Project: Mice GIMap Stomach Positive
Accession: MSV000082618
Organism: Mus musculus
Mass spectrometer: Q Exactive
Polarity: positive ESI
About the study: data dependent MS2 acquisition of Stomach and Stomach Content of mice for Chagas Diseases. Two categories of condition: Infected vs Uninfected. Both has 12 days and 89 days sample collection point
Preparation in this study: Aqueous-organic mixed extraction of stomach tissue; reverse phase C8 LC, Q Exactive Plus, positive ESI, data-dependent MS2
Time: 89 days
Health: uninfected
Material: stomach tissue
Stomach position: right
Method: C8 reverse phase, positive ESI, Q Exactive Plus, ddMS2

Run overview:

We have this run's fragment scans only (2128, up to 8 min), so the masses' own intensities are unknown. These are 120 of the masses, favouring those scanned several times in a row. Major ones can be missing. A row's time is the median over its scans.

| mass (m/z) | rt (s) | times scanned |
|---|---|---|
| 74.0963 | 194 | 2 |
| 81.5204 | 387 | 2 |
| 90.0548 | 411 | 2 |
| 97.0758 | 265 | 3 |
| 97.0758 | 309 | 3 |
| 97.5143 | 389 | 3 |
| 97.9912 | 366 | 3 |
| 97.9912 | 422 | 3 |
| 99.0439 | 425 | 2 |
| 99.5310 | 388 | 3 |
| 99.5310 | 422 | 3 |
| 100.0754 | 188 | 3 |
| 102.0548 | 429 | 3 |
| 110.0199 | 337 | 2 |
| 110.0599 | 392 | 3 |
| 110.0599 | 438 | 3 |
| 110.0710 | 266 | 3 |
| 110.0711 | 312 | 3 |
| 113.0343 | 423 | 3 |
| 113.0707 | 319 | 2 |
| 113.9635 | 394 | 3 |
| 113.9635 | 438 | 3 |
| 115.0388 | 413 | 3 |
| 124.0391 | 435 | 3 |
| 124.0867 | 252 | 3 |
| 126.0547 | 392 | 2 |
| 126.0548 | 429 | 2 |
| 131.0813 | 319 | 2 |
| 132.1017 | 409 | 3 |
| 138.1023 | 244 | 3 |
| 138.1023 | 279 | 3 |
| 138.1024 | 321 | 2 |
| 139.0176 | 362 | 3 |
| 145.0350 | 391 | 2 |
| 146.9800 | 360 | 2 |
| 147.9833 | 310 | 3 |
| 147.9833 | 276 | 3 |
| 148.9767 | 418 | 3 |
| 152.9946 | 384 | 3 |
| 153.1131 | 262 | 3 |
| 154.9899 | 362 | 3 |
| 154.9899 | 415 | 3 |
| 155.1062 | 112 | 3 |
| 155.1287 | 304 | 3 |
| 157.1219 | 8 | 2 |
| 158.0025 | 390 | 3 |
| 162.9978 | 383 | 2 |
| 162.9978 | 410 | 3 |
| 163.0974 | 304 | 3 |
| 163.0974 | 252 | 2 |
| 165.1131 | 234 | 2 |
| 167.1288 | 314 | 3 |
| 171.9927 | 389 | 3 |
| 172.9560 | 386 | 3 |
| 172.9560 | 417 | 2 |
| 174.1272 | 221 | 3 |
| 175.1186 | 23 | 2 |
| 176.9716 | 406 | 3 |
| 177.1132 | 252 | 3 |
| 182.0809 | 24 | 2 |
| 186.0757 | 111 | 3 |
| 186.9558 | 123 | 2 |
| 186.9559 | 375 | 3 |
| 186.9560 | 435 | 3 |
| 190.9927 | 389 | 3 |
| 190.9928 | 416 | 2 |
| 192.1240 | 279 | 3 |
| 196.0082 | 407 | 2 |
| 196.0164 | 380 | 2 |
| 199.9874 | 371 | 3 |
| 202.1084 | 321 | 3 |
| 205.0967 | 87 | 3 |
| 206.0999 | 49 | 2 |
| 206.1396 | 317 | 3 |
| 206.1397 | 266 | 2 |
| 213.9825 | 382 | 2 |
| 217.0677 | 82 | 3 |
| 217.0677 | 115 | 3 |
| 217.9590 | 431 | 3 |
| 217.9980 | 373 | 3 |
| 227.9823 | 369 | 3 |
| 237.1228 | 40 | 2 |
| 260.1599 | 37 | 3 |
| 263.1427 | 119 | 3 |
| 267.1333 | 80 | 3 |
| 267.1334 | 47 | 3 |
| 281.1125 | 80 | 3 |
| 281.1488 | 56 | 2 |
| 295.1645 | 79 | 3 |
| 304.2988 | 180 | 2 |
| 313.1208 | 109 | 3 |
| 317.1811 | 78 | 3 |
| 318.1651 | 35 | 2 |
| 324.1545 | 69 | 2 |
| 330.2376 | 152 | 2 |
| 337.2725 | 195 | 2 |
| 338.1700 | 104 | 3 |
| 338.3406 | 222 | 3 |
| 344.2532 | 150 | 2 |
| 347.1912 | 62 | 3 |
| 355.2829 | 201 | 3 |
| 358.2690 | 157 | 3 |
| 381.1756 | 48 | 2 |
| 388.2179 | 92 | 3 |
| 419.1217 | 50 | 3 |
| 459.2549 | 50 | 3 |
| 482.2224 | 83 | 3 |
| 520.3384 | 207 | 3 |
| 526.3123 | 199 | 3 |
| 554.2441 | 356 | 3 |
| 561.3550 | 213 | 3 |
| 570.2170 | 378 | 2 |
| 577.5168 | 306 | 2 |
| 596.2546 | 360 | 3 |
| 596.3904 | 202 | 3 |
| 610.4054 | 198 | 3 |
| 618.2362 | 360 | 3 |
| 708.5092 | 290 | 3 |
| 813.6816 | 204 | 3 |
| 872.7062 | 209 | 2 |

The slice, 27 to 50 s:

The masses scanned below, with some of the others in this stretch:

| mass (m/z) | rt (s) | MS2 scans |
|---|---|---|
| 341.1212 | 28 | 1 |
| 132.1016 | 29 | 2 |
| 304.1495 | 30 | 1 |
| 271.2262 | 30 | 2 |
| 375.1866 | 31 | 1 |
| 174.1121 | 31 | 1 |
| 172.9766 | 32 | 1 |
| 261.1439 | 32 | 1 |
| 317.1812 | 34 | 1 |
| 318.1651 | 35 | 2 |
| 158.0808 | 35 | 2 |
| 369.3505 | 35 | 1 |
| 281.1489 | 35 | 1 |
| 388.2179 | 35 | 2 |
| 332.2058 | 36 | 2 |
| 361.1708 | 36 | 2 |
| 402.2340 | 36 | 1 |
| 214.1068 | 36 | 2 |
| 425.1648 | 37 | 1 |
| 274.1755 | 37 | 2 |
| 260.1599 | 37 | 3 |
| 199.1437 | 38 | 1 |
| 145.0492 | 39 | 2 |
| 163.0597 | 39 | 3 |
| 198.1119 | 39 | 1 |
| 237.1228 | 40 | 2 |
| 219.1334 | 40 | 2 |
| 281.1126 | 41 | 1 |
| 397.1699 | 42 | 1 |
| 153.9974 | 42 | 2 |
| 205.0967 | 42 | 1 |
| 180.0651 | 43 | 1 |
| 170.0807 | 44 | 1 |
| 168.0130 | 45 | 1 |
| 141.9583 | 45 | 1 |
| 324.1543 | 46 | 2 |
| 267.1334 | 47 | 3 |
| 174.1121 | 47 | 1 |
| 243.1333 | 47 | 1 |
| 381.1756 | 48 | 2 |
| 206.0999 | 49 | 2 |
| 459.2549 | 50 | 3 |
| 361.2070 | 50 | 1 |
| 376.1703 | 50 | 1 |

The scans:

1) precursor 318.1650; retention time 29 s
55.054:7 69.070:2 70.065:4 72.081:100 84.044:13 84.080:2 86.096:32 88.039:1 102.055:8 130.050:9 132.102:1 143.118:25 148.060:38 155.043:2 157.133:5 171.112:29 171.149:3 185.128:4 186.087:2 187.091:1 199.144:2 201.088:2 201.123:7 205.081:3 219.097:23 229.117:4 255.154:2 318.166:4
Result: Ion C13H24N3O6+, likely [M+H]+ of C13H23N3O6; structure open. Likely class: Polypeptides.
Possible structures for C13H23N3O6 [M+H]+ (probability):
Val-Ala-Glu, CC(NC(=O)C(N)C(C)C)C(=O)NC(CCC(=O)O)C(=O)O: 22%
other: 78%
Assigned peaks:
318.166 = precursor
229.117 = C10H17N2O4+ (C3H7NO2 lost)
219.097 = C8H15N2O5+ (C5H9NO lost)
201.123 = C9H17N2O3+
185.128 = C9H17N2O2+
171.112 = C8H15N2O2+
157.133 = C8H17N2O+
148.060 = C5H10NO4+
143.118 = C7H15N2O+
130.050 = C5H8NO3+
102.055 = C4H8NO2+
86.096 = C5H12N+
84.044 = C4H6NO+
72.081 = C4H10N+
55.054 = C4H7+

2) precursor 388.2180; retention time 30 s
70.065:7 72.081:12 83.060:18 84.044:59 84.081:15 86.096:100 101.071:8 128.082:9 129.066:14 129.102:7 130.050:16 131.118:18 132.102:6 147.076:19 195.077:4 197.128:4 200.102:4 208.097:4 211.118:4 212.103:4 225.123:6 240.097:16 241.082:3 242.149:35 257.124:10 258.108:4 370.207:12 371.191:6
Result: [M+H]+ of C16H29N5O6; a weak lead is Leu-Gln-Gln, CC(C)CC(N)C(=O)NC(CCC(N)=O)C(=O)NC(CCC(N)=O)C(=O)O or something close to it. Likely class: Polypeptides.
Possible structures for C16H29N5O6 [M+H]+ (probability):
Leu-Gln-Gln, CC(C)CC(N)C(=O)NC(CCC(N)=O)C(=O)NC(CCC(N)=O)C(=O)O: 18%
other: 82%
Assigned peaks:
371.191 = C16H27N4O6+ (NH3 lost)
370.207 = C16H28N5O5+ (H2O lost)
258.108 = C10H16N3O5+
257.124 = C10H17N4O4+
242.149 = C11H20N3O3+
240.097 = C10H14N3O4+
225.123 = C11H17N2O3+
208.097 = C11H14NO3+
197.128 = C10H17N2O2+
147.076 = C5H11N2O3+
132.102 = C6H14NO2+
131.118 = C6H15N2O+
130.050 = C5H8NO3+
129.102 = C6H13N2O+
129.066 = C5H9N2O2+
128.082 = C5H10N3O+
101.071 = C4H9N2O+
86.096 = C5H12N+
84.081 = C5H10N+
84.044 = C4H6NO+
83.060 = C4H7N2+
72.081 = C4H10N+
70.065 = C4H8N+

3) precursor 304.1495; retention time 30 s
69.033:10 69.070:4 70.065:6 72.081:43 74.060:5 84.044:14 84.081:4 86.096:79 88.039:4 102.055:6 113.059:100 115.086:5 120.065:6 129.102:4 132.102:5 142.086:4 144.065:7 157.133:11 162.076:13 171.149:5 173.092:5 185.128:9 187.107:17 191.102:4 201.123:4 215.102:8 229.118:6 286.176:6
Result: Ion C12H22N3O6+, likely [M+H]+ of C12H21N3O6; structure open.
Possible structures for C12H21N3O6 [M+H]+ (probability):
Gly-Asp-Ile, CCC(C)C(NC(=O)C(CC(=O)O)NC(=O)CN)C(=O)O: 8%
Gly-Asp-Leu, CC(C)CC(NC(=O)C(CC(=O)O)NC(=O)CN)C(=O)O: 5%
other: 87%
Assigned peaks:
229.118 = C10H17N2O4+ (C2H5NO2 lost)
215.102 = C9H15N2O4+ (C3H7NO2 lost)
201.123 = C9H17N2O3+
187.107 = C8H15N2O3+
185.128 = C9H17N2O2+
173.092 = C7H13N2O3+
171.149 = C9H19N2O+
162.076 = C6H12NO4+
157.133 = C8H17N2O+
144.065 = C6H10NO3+
142.086 = C7H12NO2+
132.102 = C6H14NO2+
120.065 = C4H10NO3+
115.086 = C5H11N2O+
113.059 = C6H9O2+
102.055 = C4H8NO2+
88.039 = C3H6NO2+
86.096 = C5H12N+
84.044 = C4H6NO+
74.060 = C3H8NO+
72.081 = C4H10N+
70.065 = C4H8N+
69.070 = C5H9+
69.033 = C4H5O+

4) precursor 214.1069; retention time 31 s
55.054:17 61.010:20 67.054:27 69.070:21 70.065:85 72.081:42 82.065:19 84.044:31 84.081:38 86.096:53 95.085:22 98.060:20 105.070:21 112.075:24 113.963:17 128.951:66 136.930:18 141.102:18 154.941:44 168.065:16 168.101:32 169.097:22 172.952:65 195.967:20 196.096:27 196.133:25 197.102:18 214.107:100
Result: Composition C10H16NO4+; not identified further.
Assigned peaks:
214.107 = precursor
196.096 = C10H14NO3+ (H2O lost)
168.101 = C9H14NO2+ (CH2O2 lost)
168.065 = C8H10NO3+ (C2H6O lost)
112.075 = C6H10NO+
105.070 = C8H9+
98.060 = C5H8NO+
95.085 = C7H11+
86.096 = C5H12N+
84.081 = C5H10N+
84.044 = C4H6NO+
82.065 = C5H8N+
72.081 = C4H10N+
70.065 = C4H8N+
69.070 = C5H9+
67.054 = C5H7+
55.054 = C4H7+

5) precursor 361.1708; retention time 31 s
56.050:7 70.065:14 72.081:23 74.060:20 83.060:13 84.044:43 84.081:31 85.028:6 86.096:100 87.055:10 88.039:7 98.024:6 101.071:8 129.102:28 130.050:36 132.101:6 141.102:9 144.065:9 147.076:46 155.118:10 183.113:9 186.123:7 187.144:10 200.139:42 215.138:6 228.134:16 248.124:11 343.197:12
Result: Ion C14H25N4O7+, likely [M+H]+ of C14H24N4O7; structure open. Likely class: Polypeptides.
Possible structures for C14H24N4O7 [M+H]+ (probability):
Asn-Ile-Asp, CCC(C)C(NC(=O)C(N)CC(N)=O)C(=O)NC(CC(=O)O)C(=O)O: 8%
Asn-Leu-Asp, CC(C)CC(NC(=O)C(N)CC(N)=O)C(=O)NC(CC(=O)O)C(=O)O: 4%
other: 88%
Assigned peaks:
248.124 = C9H18N3O5+
228.134 = C10H18N3O3+
215.138 = C10H19N2O3+
200.139 = C9H18N3O2+
187.144 = C9H19N2O2+
186.123 = C8H16N3O2+
183.113 = C9H15N2O2+
155.118 = C8H15N2O+
147.076 = C5H11N2O3+
144.065 = C6H10NO3+
141.102 = C7H13N2O+
132.101 = C6H14NO2+
130.050 = C5H8NO3+
129.102 = C6H13N2O+
101.071 = C4H9N2O+
98.024 = C4H4NO2+
88.039 = C3H6NO2+
87.055 = C3H7N2O+
86.096 = C5H12N+
85.028 = C4H5O2+
84.081 = C5H10N+
84.044 = C4H6NO+
83.060 = C4H7N2+
74.060 = C3H8NO+
72.081 = C4H10N+
70.065 = C4H8N+
56.050 = C3H6N+

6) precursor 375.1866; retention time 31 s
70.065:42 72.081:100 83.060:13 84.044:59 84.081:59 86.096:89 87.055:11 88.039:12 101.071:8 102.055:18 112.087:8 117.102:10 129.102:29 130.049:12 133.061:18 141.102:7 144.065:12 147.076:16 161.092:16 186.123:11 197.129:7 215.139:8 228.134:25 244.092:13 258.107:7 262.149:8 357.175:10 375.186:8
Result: Ion C15H27N4O7+, likely [M+H]+ of C15H26N4O7; structure open.
Assigned peaks:
375.186 = precursor
357.175 = C15H25N4O6+ (H2O lost)
258.107 = C10H16N3O5+
244.092 = C9H14N3O5+
228.134 = C10H18N3O3+
215.139 = C10H19N2O3+
197.129 = C10H17N2O2+
186.123 = C8H16N3O2+
161.092 = C6H13N2O3+
147.076 = C5H11N2O3+
144.065 = C6H10NO3+
141.102 = C7H13N2O+
133.061 = C4H9N2O3+
130.049 = C5H8NO3+
129.102 = C6H13N2O+
117.102 = C5H13N2O+
112.087 = C5H10N3+
102.055 = C4H8NO2+
101.071 = C4H9N2O+
88.039 = C3H6NO2+
87.055 = C3H7N2O+
86.096 = C5H12N+
84.081 = C5H10N+
84.044 = C4H6NO+
83.060 = C4H7N2+
72.081 = C4H10N+
70.065 = C4H8N+

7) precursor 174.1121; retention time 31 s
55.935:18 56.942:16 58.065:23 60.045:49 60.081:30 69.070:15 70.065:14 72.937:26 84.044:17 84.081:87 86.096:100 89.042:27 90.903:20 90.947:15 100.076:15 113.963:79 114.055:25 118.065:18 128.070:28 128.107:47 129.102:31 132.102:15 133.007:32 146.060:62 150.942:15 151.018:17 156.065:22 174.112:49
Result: [M+H]+ of C8H15NO3; a weak lead is N-acetyl-l-leucine, CC(=O)NC(CC(C)C)C(=O)O or something close to it.
Possible structures for C8H15NO3 [M+H]+ (probability):
N-acetyl-l-leucine, CC(=O)NC(CC(C)C)C(=O)O: 48%
N-acetyl-d-norleucine, CCCCC(NC(C)=O)C(=O)O: 6%
N-Acetyl-allo-isoleucine, CCC(C)C(NC(C)=O)C(=O)O: 4%
other: 42%
Assigned peaks:
174.112 = precursor
132.102 = C6H14NO2+ (C2H2O lost)
128.107 = C7H14NO+ (CH2O2 lost)
128.070 = C6H10NO2+ (C2H6O lost)
114.055 = C5H8NO2+ (C3H8O lost)
100.076 = C5H10NO+ (C3H6O2 lost)
86.096 = C5H12N+ (C3H4O3 lost)
84.081 = C5H10N+ (C3H6O3 lost)
84.044 = C4H6NO+ (C4H10O2 lost)
70.065 = C4H8N+
69.070 = C5H9+
60.081 = C3H10N+
60.045 = C2H6NO+
58.065 = C3H8N+

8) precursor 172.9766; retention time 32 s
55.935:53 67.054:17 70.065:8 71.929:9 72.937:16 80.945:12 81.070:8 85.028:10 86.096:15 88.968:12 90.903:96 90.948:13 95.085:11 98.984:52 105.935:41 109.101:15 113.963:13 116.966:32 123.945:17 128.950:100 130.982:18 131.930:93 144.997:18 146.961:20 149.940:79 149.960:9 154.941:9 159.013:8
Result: Likely inorganic or metal-containing ion.

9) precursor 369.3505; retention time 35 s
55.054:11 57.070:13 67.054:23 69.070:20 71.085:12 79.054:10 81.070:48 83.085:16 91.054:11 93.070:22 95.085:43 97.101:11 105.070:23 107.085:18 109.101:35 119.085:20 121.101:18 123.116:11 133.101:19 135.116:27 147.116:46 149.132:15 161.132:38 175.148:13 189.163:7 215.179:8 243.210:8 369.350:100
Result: Precursor ion composition C27H45+; no structure assigned.
Assigned peaks:
369.350 = precursor
243.210 = C18H27+
215.179 = C16H23+
189.163 = C14H21+
175.148 = C13H19+
161.132 = C12H17+
149.132 = C11H17+
147.116 = C11H15+
135.116 = C10H15+
133.101 = C10H13+
123.116 = C9H15+
121.101 = C9H13+
119.085 = C9H11+
109.101 = C8H13+
107.085 = C8H11+
105.070 = C8H9+
97.101 = C7H13+
95.085 = C7H11+
93.070 = C7H9+
91.054 = C7H7+
83.085 = C6H11+
81.070 = C6H9+
79.054 = C6H7+
71.085 = C5H11+
69.070 = C5H9+
67.054 = C5H7+
57.070 = C4H9+
55.054 = C4H7+

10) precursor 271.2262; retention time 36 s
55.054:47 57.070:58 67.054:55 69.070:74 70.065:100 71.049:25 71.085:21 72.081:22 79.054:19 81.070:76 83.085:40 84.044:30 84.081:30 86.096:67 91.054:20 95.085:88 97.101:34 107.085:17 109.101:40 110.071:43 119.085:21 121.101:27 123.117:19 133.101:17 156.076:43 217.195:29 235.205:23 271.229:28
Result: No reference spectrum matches. Formula: undetermined. Mass differences fit 2 H2O to 235.205, 3 H2O to 217.195. Fragments with one fitting formula: 123.117 C9H15+, 109.101 C8H13+, 97.101 C7H13+, 95.085 C7H11+, 83.085 C6H11+, 81.070 C6H9+, 71.085 C5H11+, 71.049 C4H7O+, 70.065 C4H8N+, 69.070 C5H9+, 67.054 C5H7+, 57.070 C4H9+, 55.054 C4H7+.

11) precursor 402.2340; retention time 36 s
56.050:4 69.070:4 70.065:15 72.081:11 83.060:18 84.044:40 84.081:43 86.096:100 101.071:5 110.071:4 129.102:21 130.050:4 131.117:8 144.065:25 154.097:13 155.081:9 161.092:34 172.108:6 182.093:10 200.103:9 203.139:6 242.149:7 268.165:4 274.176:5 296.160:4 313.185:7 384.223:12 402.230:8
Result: Ion C17H32N5O6+, likely [M+H]+ of C17H31N5O6; structure open. Likely class: Polypeptides.
Possible structures for C17H31N5O6 [M+H]+ (probability):
CCC(C)C(NC(=O)C(C)NC(=O)C(N)CCC(N)=O)C(=O)NC(C)C(=O)O (in silico): 19%
other: 81%
Assigned peaks:
402.230 = precursor
384.223 = C17H30N5O5+ (H2O lost)
313.185 = C14H25N4O4+ (C3H7NO2 lost)
296.160 = C14H22N3O4+
274.176 = C12H24N3O4+
268.165 = C13H22N3O3+
242.149 = C11H20N3O3+
203.139 = C9H19N2O3+
200.103 = C8H14N3O3+
182.093 = C8H12N3O2+
172.108 = C7H14N3O2+
161.092 = C6H13N2O3+
155.081 = C7H11N2O2+
154.097 = C7H12N3O+
144.065 = C6H10NO3+
131.117 = C6H15N2O+
129.102 = C6H13N2O+
101.071 = C4H9N2O+
86.096 = C5H12N+
84.081 = C5H10N+
84.044 = C4H6NO+
83.060 = C4H7N2+
72.081 = C4H10N+
70.065 = C4H8N+
69.070 = C5H9+

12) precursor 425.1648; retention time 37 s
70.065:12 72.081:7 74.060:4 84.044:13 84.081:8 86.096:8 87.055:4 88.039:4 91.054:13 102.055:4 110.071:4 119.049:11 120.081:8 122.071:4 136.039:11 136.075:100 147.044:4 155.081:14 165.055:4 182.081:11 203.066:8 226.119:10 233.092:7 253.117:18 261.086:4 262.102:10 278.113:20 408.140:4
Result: [M+H]+ of C18H24N4O8; a weak lead is Tyr-Asn-Glu, NC(=O)CC(NC(=O)C(N)Cc1ccc(O)cc1)C(=O)NC(CCC(=O)O)C(=O)O or something close to it. Likely class: Polypeptides.
Assigned peaks:
278.113 = C13H16N3O4+
262.102 = C9H16N3O6+
253.117 = C12H17N2O4+
233.092 = C12H13N2O3+
226.119 = C10H16N3O3+
203.066 = C7H11N2O5+
182.081 = C9H12NO3+
165.055 = C9H9O3+
155.081 = C7H11N2O2+
136.075 = C8H10NO+
136.039 = C7H6NO2+
120.081 = C8H10N+
119.049 = C8H7O+
102.055 = C4H8NO2+
91.054 = C7H7+
86.096 = C5H12N+
84.081 = C5H10N+
84.044 = C4H6NO+
74.060 = C3H8NO+
72.081 = C4H10N+
70.065 = C4H8N+

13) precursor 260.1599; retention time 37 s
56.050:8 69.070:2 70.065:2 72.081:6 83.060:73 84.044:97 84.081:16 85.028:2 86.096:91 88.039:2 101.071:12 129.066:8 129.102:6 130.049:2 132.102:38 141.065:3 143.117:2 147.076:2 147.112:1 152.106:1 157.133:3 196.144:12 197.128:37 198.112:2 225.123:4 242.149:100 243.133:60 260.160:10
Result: Ion C11H22N3O4+, likely [M+H]+ of C11H21N3O4; structure open. Likely class: Carboxylic acids and derivatives.
Possible structures for C11H21N3O4 [M+H]+ (probability):
Gln-Ile, CCC(C)C(NC(=O)C(N)CCC(N)=O)C(=O)O: 10%
Gln-Leu, CC(C)CC(NC(=O)C(N)CCC(N)=O)C(=O)O: 6%
other: 84%
Assigned peaks:
260.160 = precursor
243.133 = C11H19N2O4+ (NH3 lost)
242.149 = C11H20N3O3+ (H2O lost)
225.123 = C11H17N2O3+ (H2O + NH3 lost)
197.128 = C10H17N2O2+ (CH5NO2 lost)
196.144 = C10H18N3O+ (CH2O2 + H2O lost)
132.102 = C6H14NO2+
129.102 = C6H13N2O+
129.066 = C5H9N2O2+
101.071 = C4H9N2O+
86.096 = C5H12N+
84.081 = C5H10N+
84.044 = C4H6NO+
83.060 = C4H7N2+
72.081 = C4H10N+
56.050 = C3H6N+

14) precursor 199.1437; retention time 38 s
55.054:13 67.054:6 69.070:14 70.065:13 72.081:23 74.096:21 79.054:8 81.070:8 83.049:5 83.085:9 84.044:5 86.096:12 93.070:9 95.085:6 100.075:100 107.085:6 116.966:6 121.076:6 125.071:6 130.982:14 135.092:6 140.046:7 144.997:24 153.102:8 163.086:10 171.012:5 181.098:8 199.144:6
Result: Composition C10H19N2O2+; not identified further. Possibly formed in the source.
Assigned peaks:
199.144 = precursor
153.102 = C8H13N2O+ (C2H6O lost)
135.092 = C8H11N2+
125.071 = C6H9N2O+ (C4H10O lost)
121.076 = C7H9N2+
107.085 = C8H11+ (C2H8N2O2 lost)
100.075 = C5H10NO+ (C5H9NO lost)
95.085 = C7H11+
93.070 = C7H9+
86.096 = C5H12N+
84.044 = C4H6NO+
83.085 = C6H11+
83.049 = C5H7O+
81.070 = C6H9+
79.054 = C6H7+
74.096 = C4H12N+
72.081 = C4H10N+
70.065 = C4H8N+
69.070 = C5H9+
67.054 = C5H7+
55.054 = C4H7+

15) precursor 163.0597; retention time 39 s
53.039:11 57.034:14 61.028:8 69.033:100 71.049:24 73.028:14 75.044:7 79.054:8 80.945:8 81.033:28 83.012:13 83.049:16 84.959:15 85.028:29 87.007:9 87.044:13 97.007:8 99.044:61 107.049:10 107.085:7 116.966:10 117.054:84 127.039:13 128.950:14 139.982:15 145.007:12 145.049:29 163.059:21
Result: Composition C6H11O5+; not identified further.
Assigned peaks:
163.059 = precursor
145.049 = C6H9O4+ (H2O lost)
127.039 = C6H7O3+ (2 H2O lost)
117.054 = C5H9O3+ (CH2O2 lost)
99.044 = C5H7O2+ (CH2O2 + H2O lost)
87.044 = C4H7O2+ (C2H4O3 lost)
87.007 = C3H3O3+ (C3H8O2 lost)
85.028 = C4H5O2+ (C2H6O3 lost)
83.049 = C5H7O+ (CH4O4 lost)
83.012 = C4H3O2+
81.033 = C5H5O+
75.044 = C3H7O2+ (C3H4O3 lost)
73.028 = C3H5O2+ (C3H6O3 lost)
71.049 = C4H7O+ (C2H4O4 lost)
69.033 = C4H5O+ (C2H6O4 lost)
61.028 = C2H5O2+
57.034 = C3H5O+
53.039 = C4H5+

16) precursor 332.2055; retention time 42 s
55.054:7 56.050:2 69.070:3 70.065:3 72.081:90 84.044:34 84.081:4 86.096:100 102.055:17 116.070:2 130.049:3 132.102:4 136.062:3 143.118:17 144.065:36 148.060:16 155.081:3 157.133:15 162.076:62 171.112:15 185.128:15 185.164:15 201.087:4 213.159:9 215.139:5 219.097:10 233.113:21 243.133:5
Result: Ion formula probably C16H30NO6+.
Possible structures for C16H29NO6 [M+H]+ (probability):
3-hydroxyundecanoyl glutamic acid, CCCCCCCCC(O)CC(=O)NC(CCC(=O)O)C(=O)O (in silico): 8%
3-hydroxydecanoyl L-2-aminoadipic acid, CCCCCCCC(O)CC(=O)NC(CCCC(=O)O)C(=O)O (in silico): 7%
other: 85%
Assigned peaks:
162.076 = C6H12NO4+
148.060 = C5H10NO4+
144.065 = C6H10NO3+
102.055 = C4H8NO2+
86.096 = C5H12N+
84.081 = C5H10N+
84.044 = C4H6NO+
72.081 = C4H10N+
55.054 = C4H7+

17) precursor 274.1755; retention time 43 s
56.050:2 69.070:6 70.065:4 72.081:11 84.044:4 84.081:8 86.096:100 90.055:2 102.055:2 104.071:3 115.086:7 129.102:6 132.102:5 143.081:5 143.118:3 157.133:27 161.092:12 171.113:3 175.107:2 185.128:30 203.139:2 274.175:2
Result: Ion C12H24N3O4+, likely [M+H]+ of C12H23N3O4; structure open. Likely class: Polypeptides.
Possible structures for C12H23N3O4 [M+H]+ (probability):
Ile-Ala-Ala, CCC(C)C(N)C(=O)NC(C)C(=O)NC(C)C(=O)O: 15%
Leu-Ala-Ala, CC(C)CC(N)C(=O)NC(C)C(=O)NC(C)C(=O)O: 11%
other: 74%
Assigned peaks:
274.175 = precursor
185.128 = C9H17N2O2+ (C3H7NO2 lost)
161.092 = C6H13N2O3+
157.133 = C8H17N2O+
143.081 = C6H11N2O2+
132.102 = C6H14NO2+
129.102 = C6H13N2O+
115.086 = C5H11N2O+
86.096 = C5H12N+
84.081 = C5H10N+
72.081 = C4H10N+
69.070 = C5H9+

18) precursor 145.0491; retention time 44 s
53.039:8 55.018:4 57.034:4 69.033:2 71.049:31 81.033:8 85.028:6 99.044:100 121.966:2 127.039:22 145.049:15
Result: Composition C6H9O4+; not identified further.
Assigned peaks:
145.049 = precursor
127.039 = C6H7O3+ (H2O lost)
99.044 = C5H7O2+ (CH2O2 lost)
85.028 = C4H5O2+ (C2H4O2 lost)
81.033 = C5H5O+ (CH2O2 + H2O lost)
71.049 = C4H7O+ (C2H2O3 lost)
53.039 = C4H5+ (C2H4O4 lost)

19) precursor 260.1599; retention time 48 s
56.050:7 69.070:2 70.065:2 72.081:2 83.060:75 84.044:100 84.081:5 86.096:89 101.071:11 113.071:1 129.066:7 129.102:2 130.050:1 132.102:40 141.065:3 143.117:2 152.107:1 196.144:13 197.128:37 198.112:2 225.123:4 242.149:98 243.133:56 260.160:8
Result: Ion C11H22N3O4+, likely [M+H]+ of C11H21N3O4; structure open. Likely class: Carboxylic acids and derivatives.
Possible structures for C11H21N3O4 [M+H]+ (probability):
Gln-Ile, CCC(C)C(NC(=O)C(N)CCC(N)=O)C(=O)O: 10%
Gln-Leu, CC(C)CC(NC(=O)C(N)CCC(N)=O)C(=O)O: 6%
other: 84%
Assigned peaks:
260.160 = precursor
243.133 = C11H19N2O4+ (NH3 lost)
242.149 = C11H20N3O3+ (H2O lost)
225.123 = C11H17N2O3+ (H2O + NH3 lost)
197.128 = C10H17N2O2+ (CH5NO2 lost)
196.144 = C10H18N3O+ (CH2O2 + H2O lost)
132.102 = C6H14NO2+
129.066 = C5H9N2O2+
101.071 = C4H9N2O+
86.096 = C5H12N+
84.081 = C5H10N+
84.044 = C4H6NO+
83.060 = C4H7N2+
56.050 = C3H6N+

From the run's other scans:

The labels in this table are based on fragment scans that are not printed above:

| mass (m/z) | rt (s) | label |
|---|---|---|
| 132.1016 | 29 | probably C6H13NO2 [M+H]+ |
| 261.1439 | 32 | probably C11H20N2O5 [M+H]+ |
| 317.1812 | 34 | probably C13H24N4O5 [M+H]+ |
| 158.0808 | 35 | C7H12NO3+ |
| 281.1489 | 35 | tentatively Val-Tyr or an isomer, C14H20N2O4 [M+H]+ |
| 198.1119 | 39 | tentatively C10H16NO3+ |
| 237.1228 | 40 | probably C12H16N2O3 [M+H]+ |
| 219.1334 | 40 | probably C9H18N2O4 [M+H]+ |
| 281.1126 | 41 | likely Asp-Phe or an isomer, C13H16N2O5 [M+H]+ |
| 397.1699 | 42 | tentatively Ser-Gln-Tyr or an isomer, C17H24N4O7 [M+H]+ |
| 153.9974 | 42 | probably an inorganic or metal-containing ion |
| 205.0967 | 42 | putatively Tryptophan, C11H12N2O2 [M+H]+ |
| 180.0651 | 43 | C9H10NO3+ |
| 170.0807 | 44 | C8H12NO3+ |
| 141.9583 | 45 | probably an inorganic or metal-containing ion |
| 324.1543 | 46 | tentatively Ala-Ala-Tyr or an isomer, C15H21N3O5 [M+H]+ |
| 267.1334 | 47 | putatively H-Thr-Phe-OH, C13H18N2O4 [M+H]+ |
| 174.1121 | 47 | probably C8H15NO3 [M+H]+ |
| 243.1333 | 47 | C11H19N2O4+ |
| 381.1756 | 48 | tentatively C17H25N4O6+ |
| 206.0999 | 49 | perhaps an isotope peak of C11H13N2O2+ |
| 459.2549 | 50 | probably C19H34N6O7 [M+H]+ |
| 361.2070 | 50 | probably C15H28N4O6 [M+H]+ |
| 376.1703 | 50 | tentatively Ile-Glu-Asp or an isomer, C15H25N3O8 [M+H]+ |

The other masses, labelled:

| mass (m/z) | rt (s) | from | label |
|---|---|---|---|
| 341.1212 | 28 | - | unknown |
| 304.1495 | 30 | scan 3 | probably C12H21N3O6 [M+H]+ |
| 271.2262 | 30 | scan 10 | unknown |
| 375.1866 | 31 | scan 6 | probably C15H26N4O7 [M+H]+ |
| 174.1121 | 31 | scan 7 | tentatively N-acetyl-l-leucine or an isomer, C8H15NO3 [M+H]+ |
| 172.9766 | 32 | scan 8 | probably an inorganic or metal-containing ion |
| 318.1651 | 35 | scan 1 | probably C13H23N3O6 [M+H]+ |
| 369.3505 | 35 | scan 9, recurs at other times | C27H45+ (perhaps background, or a peak's tail) |
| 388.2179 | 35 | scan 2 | tentatively Leu-Gln-Gln or an isomer, C16H29N5O6 [M+H]+ |
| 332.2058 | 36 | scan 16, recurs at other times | tentatively C16H30NO6+ (perhaps background, or a peak's tail) |
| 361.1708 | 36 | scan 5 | probably C14H24N4O7 [M+H]+ |
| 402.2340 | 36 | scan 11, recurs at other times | probably C17H31N5O6 [M+H]+ (perhaps background, or a peak's tail) |
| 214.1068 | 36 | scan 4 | C10H16NO4+ |
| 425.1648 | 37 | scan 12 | tentatively Tyr-Asn-Glu or an isomer, C18H24N4O8 [M+H]+ |
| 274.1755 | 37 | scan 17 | probably C12H23N3O4 [M+H]+ |
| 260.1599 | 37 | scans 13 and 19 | probably C11H21N3O4 [M+H]+ |
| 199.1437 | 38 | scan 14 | C10H19N2O2+ |
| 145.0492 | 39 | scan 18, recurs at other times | C6H9O4+ (perhaps background, or a peak's tail) |
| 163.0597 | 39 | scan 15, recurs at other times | C6H11O5+ (perhaps background, or a peak's tail) |
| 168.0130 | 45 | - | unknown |